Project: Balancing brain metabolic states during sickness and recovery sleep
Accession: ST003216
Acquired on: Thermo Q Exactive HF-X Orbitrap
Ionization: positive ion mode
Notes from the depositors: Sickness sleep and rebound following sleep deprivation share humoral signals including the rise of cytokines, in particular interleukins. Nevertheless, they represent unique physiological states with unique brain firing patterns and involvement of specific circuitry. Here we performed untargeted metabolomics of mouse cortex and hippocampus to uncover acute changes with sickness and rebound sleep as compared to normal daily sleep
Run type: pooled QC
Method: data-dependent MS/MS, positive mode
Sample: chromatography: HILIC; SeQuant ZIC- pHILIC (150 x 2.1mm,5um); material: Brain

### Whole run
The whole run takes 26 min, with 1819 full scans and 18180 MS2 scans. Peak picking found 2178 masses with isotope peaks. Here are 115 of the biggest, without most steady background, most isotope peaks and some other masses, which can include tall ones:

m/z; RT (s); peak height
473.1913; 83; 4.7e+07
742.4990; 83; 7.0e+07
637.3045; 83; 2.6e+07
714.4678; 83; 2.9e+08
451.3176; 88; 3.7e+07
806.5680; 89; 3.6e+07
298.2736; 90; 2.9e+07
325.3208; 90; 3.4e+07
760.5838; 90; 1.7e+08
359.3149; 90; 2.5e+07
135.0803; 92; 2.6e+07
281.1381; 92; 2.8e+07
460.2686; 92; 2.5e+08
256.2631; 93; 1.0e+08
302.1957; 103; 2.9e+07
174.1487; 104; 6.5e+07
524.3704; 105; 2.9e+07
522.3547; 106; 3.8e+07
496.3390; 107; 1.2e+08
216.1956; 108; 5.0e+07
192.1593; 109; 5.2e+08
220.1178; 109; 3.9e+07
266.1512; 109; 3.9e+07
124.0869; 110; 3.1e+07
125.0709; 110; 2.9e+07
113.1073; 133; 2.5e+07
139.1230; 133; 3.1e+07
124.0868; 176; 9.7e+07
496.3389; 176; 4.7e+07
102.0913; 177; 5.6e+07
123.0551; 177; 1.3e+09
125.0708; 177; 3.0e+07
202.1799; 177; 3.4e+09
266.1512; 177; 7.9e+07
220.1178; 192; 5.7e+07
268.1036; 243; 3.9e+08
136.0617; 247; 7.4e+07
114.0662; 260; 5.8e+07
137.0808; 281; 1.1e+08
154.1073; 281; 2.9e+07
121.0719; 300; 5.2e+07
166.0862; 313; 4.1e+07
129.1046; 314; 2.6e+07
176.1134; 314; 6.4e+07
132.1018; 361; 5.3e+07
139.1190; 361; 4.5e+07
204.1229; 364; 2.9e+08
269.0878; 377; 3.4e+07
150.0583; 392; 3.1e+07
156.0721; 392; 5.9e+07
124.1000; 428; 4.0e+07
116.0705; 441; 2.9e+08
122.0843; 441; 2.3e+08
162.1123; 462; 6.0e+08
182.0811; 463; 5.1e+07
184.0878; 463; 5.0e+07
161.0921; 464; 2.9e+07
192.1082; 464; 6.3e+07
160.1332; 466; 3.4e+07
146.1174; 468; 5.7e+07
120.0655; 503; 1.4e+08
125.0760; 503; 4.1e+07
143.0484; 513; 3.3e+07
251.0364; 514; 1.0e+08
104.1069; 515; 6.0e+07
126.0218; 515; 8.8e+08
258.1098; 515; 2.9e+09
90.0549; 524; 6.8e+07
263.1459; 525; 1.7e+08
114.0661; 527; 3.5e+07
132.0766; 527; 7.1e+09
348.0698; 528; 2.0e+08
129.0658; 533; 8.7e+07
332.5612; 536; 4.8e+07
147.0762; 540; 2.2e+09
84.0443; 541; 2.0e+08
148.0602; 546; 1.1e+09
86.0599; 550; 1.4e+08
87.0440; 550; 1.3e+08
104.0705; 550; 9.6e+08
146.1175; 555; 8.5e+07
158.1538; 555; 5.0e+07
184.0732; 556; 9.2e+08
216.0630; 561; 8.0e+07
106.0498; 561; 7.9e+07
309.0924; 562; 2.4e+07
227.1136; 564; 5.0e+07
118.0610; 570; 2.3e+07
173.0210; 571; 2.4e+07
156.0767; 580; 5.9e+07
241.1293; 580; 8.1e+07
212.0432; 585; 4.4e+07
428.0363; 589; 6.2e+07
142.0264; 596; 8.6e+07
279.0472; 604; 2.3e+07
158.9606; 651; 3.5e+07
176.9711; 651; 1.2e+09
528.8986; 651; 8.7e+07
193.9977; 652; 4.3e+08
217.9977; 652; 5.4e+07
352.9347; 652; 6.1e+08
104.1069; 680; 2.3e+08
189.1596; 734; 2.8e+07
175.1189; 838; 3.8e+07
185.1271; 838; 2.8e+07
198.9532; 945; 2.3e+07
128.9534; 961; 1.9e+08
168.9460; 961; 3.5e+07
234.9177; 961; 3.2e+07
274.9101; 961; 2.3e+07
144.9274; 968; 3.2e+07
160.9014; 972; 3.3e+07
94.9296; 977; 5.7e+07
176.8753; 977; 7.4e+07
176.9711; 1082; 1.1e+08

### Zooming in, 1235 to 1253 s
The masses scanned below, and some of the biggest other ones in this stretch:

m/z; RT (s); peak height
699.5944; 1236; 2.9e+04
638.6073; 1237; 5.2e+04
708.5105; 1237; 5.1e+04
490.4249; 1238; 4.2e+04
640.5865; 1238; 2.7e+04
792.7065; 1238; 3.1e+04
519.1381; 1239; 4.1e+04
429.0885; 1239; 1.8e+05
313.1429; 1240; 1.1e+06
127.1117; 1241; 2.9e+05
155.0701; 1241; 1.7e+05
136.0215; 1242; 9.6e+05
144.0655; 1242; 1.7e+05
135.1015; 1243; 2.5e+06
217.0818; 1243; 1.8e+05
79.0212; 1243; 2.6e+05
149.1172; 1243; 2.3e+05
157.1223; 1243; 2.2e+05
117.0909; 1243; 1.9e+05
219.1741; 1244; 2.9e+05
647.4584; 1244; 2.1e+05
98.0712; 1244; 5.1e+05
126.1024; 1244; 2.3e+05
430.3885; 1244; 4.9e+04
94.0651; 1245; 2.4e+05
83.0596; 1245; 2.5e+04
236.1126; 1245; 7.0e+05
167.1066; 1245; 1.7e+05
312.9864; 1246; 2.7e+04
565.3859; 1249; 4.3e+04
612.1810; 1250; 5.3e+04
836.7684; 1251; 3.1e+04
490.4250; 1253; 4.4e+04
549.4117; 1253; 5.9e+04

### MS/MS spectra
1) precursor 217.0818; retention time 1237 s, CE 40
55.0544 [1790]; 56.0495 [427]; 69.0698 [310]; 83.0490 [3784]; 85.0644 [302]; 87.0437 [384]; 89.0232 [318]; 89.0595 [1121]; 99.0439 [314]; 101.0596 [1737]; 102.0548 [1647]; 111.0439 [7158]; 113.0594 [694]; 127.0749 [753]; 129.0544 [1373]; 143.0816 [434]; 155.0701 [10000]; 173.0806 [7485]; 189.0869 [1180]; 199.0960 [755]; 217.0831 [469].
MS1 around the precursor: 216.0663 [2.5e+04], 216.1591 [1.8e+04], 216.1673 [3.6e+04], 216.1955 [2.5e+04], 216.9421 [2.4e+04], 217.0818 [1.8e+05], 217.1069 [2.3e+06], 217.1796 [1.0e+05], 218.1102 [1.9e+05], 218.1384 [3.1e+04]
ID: Ion C8H13N2O5+, likely [M+H]+ of C8H12N2O5; structure open. (p = 0.87) Likely class: Carboxylic acids and derivatives. The spectrum may be mixed.
Annotated peaks: 55.0544 C4H7+ | 56.0495 C3H6N+ | 83.0490 C5H7O+ | 89.0595 C4H9O2+ | 101.0596 C5H9O2+ | 102.0548 C4H8NO2+ | 111.0439 C6H7O2+ | 113.0594 C6H9O2+ | 127.0749 C7H11O2+ (CH2N2O3 lost) | 129.0544 C6H9O3+ (C2H4N2O2 lost) | 143.0816 C6H11N2O2+ (C2H2O3 lost) | 189.0869 C7H13N2O4+ (CO lost) | 217.0831 C8H13N2O5+ precursor

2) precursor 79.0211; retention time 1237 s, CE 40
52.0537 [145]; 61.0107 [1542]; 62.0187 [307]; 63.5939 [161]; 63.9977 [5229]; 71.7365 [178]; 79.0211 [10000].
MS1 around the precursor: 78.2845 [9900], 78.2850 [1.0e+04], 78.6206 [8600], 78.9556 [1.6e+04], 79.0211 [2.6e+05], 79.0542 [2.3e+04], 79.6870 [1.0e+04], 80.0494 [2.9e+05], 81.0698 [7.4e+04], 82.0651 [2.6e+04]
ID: [M+H]+ of C2H6OS; best candidate, uncertain: Dimethyl sulfoxide, C[S+](C)[O-]. (p = 0.65).
Structure candidates for C2H6OS [M+H]+, most likely first: Dimethyl sulfoxide, C[S+](C)[O-] (65%) | not listed (35%)
Annotated peaks: 61.0107 C2H5S+ (H2O lost) | 79.0211 C2H7OS+ precursor

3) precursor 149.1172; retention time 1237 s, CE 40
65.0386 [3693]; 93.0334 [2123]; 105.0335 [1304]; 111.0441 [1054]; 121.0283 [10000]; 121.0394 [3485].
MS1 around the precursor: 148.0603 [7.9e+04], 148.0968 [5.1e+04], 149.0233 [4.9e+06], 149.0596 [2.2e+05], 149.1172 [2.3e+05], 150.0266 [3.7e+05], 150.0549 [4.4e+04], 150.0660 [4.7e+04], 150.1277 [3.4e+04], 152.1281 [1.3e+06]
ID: Tentative composition C7H17O3+. The spectrum may be mixed.

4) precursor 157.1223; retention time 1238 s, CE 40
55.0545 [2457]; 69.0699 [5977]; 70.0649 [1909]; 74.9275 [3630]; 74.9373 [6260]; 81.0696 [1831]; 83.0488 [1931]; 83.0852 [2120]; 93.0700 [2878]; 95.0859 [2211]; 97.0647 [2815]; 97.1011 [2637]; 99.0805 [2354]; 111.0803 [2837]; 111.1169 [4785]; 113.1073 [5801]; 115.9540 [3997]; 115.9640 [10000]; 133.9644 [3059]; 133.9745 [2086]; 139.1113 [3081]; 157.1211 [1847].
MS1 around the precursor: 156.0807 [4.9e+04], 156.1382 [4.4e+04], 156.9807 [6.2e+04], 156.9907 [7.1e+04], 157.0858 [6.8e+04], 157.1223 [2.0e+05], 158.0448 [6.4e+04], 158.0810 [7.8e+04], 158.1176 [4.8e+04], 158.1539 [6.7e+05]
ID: Losses from the precursor: H2O to 139.1113, CH2O2 to 111.1169. By mass alone: 139.1113 C9H15O+, 113.1073 C6H13N2+, 111.1169 C8H15+, 111.0803 C7H11O+, 99.0805 C6H11O+, 97.1011 C7H13+, 97.0647 C6H9O+, 95.0859 C7H11+, 83.0852 C6H11+, 83.0488 C5H7O+, 81.0696 C6H9+, 69.0699 C5H9+, 55.0545 C4H7+. The spectrum may be mixed.

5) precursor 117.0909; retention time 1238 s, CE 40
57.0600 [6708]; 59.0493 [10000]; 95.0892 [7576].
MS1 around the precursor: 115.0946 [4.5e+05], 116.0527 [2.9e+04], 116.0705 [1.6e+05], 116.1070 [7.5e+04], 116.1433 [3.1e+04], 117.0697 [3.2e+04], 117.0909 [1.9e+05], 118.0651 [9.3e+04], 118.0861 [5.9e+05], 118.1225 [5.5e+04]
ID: The ion is C6H13O2+.

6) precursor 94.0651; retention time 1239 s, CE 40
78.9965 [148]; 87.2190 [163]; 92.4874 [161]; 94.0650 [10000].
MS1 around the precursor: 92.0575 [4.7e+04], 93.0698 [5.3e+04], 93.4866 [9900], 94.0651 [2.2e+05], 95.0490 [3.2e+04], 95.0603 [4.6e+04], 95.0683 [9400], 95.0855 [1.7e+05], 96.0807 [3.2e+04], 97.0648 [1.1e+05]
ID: Tentative composition C6H8N+. This ion alone may not settle the call.

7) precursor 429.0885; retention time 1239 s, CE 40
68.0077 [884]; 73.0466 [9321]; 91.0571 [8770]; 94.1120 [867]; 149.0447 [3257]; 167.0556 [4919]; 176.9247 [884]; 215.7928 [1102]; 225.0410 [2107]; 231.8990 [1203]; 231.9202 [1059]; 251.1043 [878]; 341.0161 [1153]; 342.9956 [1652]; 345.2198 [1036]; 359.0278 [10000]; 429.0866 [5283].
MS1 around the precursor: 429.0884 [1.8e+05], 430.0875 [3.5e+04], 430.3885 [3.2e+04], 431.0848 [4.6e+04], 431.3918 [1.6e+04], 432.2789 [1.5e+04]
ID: Reads as siloxane background ion. (p = 0.95)

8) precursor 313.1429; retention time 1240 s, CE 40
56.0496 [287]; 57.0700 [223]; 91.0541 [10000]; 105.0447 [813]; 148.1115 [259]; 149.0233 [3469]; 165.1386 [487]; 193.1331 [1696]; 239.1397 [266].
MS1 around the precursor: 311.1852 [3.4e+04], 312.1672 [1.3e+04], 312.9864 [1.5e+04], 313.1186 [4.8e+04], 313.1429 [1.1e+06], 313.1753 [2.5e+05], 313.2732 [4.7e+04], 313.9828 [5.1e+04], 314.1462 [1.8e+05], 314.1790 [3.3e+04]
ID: By mass alone: 105.0447 C6H5N2+, 91.0541 C7H7+.

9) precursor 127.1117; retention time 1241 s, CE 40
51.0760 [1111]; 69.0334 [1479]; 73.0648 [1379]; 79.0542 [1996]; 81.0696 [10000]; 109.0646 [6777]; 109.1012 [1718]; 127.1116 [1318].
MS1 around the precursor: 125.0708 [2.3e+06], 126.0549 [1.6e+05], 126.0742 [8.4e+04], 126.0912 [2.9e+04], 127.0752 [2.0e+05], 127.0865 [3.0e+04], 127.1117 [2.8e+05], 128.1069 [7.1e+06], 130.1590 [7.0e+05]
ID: Ion C8H15O+, likely [M+H]+ of C8H14O; structure open. (p = 0.90) The spectrum may be mixed.
Annotated peaks: 69.0334 C4H5O+ (C4H10 lost) | 73.0648 C4H9O+ (C4H6 lost) | 79.0542 C6H7+ | 81.0696 C6H9+ (C2H6O lost) | 109.1012 C8H13+ (H2O lost) | 127.1116 C8H15O+ precursor

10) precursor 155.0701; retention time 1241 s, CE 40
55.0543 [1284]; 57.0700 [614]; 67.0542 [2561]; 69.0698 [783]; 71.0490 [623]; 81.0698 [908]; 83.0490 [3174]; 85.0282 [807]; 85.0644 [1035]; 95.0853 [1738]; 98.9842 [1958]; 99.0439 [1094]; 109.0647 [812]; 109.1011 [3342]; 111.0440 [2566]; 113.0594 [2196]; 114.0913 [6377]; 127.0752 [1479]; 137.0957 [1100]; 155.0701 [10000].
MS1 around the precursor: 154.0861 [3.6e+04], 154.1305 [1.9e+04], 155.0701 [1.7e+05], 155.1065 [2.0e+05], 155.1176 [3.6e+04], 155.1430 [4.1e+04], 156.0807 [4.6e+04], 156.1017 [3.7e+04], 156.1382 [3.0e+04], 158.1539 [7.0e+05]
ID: The ion is C8H11O3+. Possibly formed in the source. (p = 0.99) The spectrum may be mixed.
Annotated peaks: 55.0543 C4H7+ | 57.0700 C4H9+ (C4H2O3 lost) | 67.0542 C5H7+ (C3H4O3 lost) | 69.0698 C5H9+ (C3H2O3 lost) | 71.0490 C4H7O+ (C4H4O2 lost) | 81.0698 C6H9+ (C2H2O3 lost) | 83.0490 C5H7O+ (C3H4O2 lost) | 85.0282 C4H5O2+ (C4H6O lost) | 85.0644 C5H9O+ (C3H2O2 lost) | 99.0439 C5H7O2+ (C3H4O lost) | 109.0647 C7H9O+ (CH2O2 lost) | 111.0440 C6H7O2+ (C2H4O lost) | 113.0594 C6H9O2+ (C2H2O lost) | 127.0752 C7H11O2+ (CO lost) | 155.0701 C8H11O3+ precursor

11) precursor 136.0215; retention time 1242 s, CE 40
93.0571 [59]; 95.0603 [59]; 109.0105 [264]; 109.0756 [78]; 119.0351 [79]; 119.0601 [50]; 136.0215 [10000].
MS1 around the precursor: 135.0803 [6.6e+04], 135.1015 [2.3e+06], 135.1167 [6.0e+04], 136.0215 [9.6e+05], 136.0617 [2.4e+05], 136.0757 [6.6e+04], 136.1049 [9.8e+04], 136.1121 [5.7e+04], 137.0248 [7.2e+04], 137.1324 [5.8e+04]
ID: The ion is C7H6NS+.

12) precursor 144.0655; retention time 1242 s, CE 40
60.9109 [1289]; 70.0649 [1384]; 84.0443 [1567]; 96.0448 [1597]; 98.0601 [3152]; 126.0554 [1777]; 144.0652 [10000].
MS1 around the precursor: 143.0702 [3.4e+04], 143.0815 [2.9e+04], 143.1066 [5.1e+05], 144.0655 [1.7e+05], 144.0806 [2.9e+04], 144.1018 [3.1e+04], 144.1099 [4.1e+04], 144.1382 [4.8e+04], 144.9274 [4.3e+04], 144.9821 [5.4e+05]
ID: Ion C6H10NO3+, likely [M+H]+ of C6H9NO3; structure open. (p = 0.78).
Annotated peaks: 70.0649 C4H8N+ (C2H2O3 lost) | 84.0443 C4H6NO+ (C2H4O2 lost) | 96.0448 C5H6NO+ (CH4O2 lost) | 98.0601 C5H8NO+ (CH2O2 lost) | 126.0554 C6H8NO2+ (H2O lost) | 144.0652 C6H10NO3+ precursor

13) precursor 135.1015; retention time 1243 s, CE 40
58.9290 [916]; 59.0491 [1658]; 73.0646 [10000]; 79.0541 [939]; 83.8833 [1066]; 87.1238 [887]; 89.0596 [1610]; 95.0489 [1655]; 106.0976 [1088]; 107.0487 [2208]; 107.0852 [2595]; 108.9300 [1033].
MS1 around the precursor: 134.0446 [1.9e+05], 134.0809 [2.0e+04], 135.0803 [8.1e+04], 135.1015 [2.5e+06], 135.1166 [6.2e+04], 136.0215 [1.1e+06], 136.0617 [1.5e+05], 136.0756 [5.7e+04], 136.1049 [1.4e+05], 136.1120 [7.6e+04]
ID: [M+H]+ of C6H14O3, probably 2-(2-Ethoxyethoxy)ethanol, CCOCCOCCO. (p = 0.75). Likely class: Organooxygen compounds. This scan alone may not settle the call.
Structure candidates for C6H14O3 [M+H]+, most likely first: 2-(2-Ethoxyethoxy)ethanol, CCOCCOCCO (75%) | not listed (25%)
Annotated peaks: 59.0491 C3H7O+ (C3H8O2 lost) | 73.0646 C4H9O+ (C2H6O2 lost) | 89.0596 C4H9O2+ (C2H6O lost)

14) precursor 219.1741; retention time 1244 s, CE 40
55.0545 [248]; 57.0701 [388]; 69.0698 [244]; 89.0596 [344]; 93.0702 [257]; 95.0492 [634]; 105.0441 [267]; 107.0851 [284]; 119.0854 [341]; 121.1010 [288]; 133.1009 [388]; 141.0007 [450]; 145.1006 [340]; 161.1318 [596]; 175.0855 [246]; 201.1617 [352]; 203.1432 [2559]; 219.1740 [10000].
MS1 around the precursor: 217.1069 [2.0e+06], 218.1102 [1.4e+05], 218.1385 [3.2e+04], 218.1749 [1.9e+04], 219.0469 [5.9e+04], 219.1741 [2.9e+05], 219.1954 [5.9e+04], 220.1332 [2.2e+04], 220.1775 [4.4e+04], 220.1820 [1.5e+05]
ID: The ion is C15H23O+. (p = 1.00).
Annotated peaks: 55.0545 C4H7+ | 57.0701 C4H9+ | 69.0698 C5H9+ | 93.0702 C7H9+ | 95.0492 C6H7O+ | 107.0851 C8H11+ | 119.0854 C9H11+ | 121.1010 C9H13+ (C6H10O lost) | 133.1009 C10H13+ (C5H10O lost) | 145.1006 C11H13+ (C4H10O lost) | 161.1318 C12H17+ (C3H6O lost) | 203.1432 C14H19O+ (CH4 lost) | 219.1740 C15H23O+ precursor

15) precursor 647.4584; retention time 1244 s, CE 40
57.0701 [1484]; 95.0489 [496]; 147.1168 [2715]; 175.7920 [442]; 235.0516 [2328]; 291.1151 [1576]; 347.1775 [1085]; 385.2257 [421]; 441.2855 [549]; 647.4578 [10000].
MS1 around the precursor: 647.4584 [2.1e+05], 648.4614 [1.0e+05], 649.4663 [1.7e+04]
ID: Ion C42H64O3P+, likely [M+H]+ of C42H63O3P; structure open. (p = 0.95). Likely class: Benzene and substituted derivatives.
Annotated peaks: 57.0701 C4H9+ | 147.1168 C11H15+ | 235.0516 C12H12O3P+ | 291.1151 C16H20O3P+ | 347.1775 C20H28O3P+ | 647.4578 C42H64O3P+ precursor

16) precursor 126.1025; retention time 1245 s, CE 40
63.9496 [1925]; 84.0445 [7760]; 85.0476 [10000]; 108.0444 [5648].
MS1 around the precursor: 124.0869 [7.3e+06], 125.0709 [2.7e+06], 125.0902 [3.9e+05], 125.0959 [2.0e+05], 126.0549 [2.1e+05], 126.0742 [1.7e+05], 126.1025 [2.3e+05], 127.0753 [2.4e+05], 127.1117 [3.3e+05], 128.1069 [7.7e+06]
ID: Ion C6H12N3+, likely [M+H]+ of C6H11N3; structure open. The spectrum may be mixed.

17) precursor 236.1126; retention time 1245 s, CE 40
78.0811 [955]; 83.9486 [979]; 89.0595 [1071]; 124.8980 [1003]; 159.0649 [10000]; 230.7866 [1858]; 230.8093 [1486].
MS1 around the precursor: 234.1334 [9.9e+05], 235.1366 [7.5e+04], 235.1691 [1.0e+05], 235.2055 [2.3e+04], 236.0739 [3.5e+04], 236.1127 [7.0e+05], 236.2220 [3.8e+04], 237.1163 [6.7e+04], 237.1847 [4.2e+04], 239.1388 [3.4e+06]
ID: [M+NH4]+ of C9H14O6; best candidate, uncertain: triacetin, CC(=O)OCC(COC(C)=O)OC(C)=O. (p = 0.61).
Structure candidates for C9H14O6 [M+NH4]+, most likely first: triacetin, CC(=O)OCC(COC(C)=O)OC(C)=O (61%) | not listed (39%)
Annotated peaks: 89.0595 C4H9O2+ | 159.0649 C7H11O4+ (C2H7NO2 lost)

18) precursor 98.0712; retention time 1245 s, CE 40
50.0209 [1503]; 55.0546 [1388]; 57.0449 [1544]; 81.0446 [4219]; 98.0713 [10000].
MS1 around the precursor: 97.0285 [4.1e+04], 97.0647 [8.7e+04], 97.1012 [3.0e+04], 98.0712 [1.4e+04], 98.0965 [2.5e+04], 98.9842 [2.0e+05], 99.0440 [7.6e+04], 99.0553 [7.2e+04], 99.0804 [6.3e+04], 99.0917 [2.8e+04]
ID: The ion is C4H8N3+. (p = 0.99).
Annotated peaks: 57.0449 C2H5N2+ (C2H3N lost) | 81.0446 C4H5N2+ (NH3 lost) | 98.0713 C4H8N3+ precursor

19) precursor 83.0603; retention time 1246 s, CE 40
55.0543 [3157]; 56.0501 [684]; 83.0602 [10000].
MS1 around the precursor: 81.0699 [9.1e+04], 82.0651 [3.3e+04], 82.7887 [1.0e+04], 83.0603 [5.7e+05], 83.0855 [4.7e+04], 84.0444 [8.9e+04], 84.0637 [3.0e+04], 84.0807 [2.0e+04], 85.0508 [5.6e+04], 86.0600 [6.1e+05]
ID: Ion C4H7N2+, likely [M+H]+ of C4H6N2; structure open.

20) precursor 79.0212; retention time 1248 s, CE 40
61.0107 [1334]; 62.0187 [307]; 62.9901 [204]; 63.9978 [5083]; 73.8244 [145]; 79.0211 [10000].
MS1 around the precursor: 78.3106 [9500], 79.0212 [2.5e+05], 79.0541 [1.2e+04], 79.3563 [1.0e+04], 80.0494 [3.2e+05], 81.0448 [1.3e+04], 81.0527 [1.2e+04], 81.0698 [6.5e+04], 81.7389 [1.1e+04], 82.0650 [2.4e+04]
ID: [M+H]+ of C2H6OS; best candidate, uncertain: Dimethyl sulfoxide, C[S+](C)[O-]. (p = 0.65).
Structure candidates for C2H6OS [M+H]+, most likely first: Dimethyl sulfoxide, C[S+](C)[O-] (65%) | not listed (35%)
Annotated peaks: 61.0107 C2H5S+ (H2O lost) | 62.9901 CH3OS+ (CH4 lost) | 79.0211 C2H7OS+ precursor

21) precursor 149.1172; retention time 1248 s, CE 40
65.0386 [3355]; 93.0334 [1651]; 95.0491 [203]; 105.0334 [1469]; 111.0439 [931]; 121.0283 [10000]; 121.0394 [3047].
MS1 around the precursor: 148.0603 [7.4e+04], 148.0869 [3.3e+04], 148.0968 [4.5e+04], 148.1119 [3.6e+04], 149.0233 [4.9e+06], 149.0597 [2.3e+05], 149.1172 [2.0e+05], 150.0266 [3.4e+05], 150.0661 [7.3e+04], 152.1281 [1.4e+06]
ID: Tentative composition C7H17O3+. The spectrum may be mixed.

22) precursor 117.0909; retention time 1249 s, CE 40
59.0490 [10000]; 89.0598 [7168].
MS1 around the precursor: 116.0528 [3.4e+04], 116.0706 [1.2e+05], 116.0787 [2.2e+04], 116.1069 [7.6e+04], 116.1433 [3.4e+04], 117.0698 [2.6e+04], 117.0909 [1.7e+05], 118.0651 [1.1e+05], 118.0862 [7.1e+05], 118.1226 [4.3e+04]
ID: The ion is C6H13O2+. This scan alone may not settle the call. (p = 0.98).
Annotated peaks: 59.0490 C3H7O+ (C3H6O lost) | 89.0598 C4H9O2+ (C2H4 lost)

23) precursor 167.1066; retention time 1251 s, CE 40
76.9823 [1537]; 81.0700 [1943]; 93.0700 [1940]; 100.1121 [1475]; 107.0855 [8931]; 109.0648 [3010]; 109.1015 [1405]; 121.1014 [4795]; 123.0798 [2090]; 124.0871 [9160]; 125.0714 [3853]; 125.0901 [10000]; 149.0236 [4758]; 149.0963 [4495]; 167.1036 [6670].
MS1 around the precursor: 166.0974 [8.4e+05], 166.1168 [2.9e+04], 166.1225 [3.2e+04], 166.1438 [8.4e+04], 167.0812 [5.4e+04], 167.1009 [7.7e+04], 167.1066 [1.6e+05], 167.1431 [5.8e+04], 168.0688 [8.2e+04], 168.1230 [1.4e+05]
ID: Losses from the precursor: H2O to 149.0963, CH2O2 to 121.1014, C2H4O2 to 107.0855. By mass alone: 149.0963 C10H13O+, 125.0714 C6H9N2O+, 124.0871 C6H10N3+, 121.1014 C9H13+, 109.1015 C8H13+, 109.0648 C7H9O+, 107.0855 C8H11+, 93.0700 C7H9+, 81.0700 C6H9+. The spectrum may be mixed.

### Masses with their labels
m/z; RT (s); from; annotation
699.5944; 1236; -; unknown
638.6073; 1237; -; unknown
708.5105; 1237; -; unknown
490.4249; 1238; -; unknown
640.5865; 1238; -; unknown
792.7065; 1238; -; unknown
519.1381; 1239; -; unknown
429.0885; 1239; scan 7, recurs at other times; probably a siloxane background ion (perhaps background, or a peak's tail)
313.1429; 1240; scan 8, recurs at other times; unknown (perhaps background, or a peak's tail)
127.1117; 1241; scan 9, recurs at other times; probably C8H14O [M+H]+ (the spectrum may be mixed) (perhaps background, or a peak's tail)
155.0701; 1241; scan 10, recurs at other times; C8H11O3+ (the spectrum may be mixed) (perhaps background, or a peak's tail)
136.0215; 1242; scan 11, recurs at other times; probably C7H6NS+ (perhaps background, or a peak's tail)
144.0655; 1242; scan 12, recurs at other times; probably C6H9NO3 [M+H]+ (perhaps background, or a peak's tail)
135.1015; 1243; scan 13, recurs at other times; likely 2-(2-Ethoxyethoxy)ethanol, C6H14O3 [M+H]+, usually a lab contaminant (perhaps background, or a peak's tail)
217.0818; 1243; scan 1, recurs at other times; probably C8H12N2O5 [M+H]+ (the spectrum may be mixed) (perhaps background, or a peak's tail)
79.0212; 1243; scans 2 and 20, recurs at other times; tentatively Dimethyl sulfoxide, C2H6OS [M+H]+, usually a lab contaminant (perhaps background, or a peak's tail)
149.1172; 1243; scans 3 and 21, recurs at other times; tentatively C7H17O3+ (the spectrum may be mixed) (perhaps background, or a peak's tail)
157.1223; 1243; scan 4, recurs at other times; unknown (perhaps background, or a peak's tail)
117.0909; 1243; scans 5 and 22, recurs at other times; probably C6H13O2+ (perhaps background, or a peak's tail)
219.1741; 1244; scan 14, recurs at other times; C15H23O+ (perhaps background, or a peak's tail)
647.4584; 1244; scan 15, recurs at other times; probably C42H63O3P [M+H]+ (perhaps background, or a peak's tail)
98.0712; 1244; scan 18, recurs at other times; C4H8N3+ (perhaps background, or a peak's tail)
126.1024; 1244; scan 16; probably C6H11N3 [M+H]+ (the spectrum may be mixed)
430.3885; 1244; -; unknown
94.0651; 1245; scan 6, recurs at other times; tentatively C6H8N+ (perhaps background, or a peak's tail)
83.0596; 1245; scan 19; probably C4H6N2 [M+H]+
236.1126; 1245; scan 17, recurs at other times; tentatively triacetin, C9H14O6 [M+NH4]+ (perhaps background, or a peak's tail)
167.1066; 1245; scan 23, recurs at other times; unknown (perhaps background, or a peak's tail)
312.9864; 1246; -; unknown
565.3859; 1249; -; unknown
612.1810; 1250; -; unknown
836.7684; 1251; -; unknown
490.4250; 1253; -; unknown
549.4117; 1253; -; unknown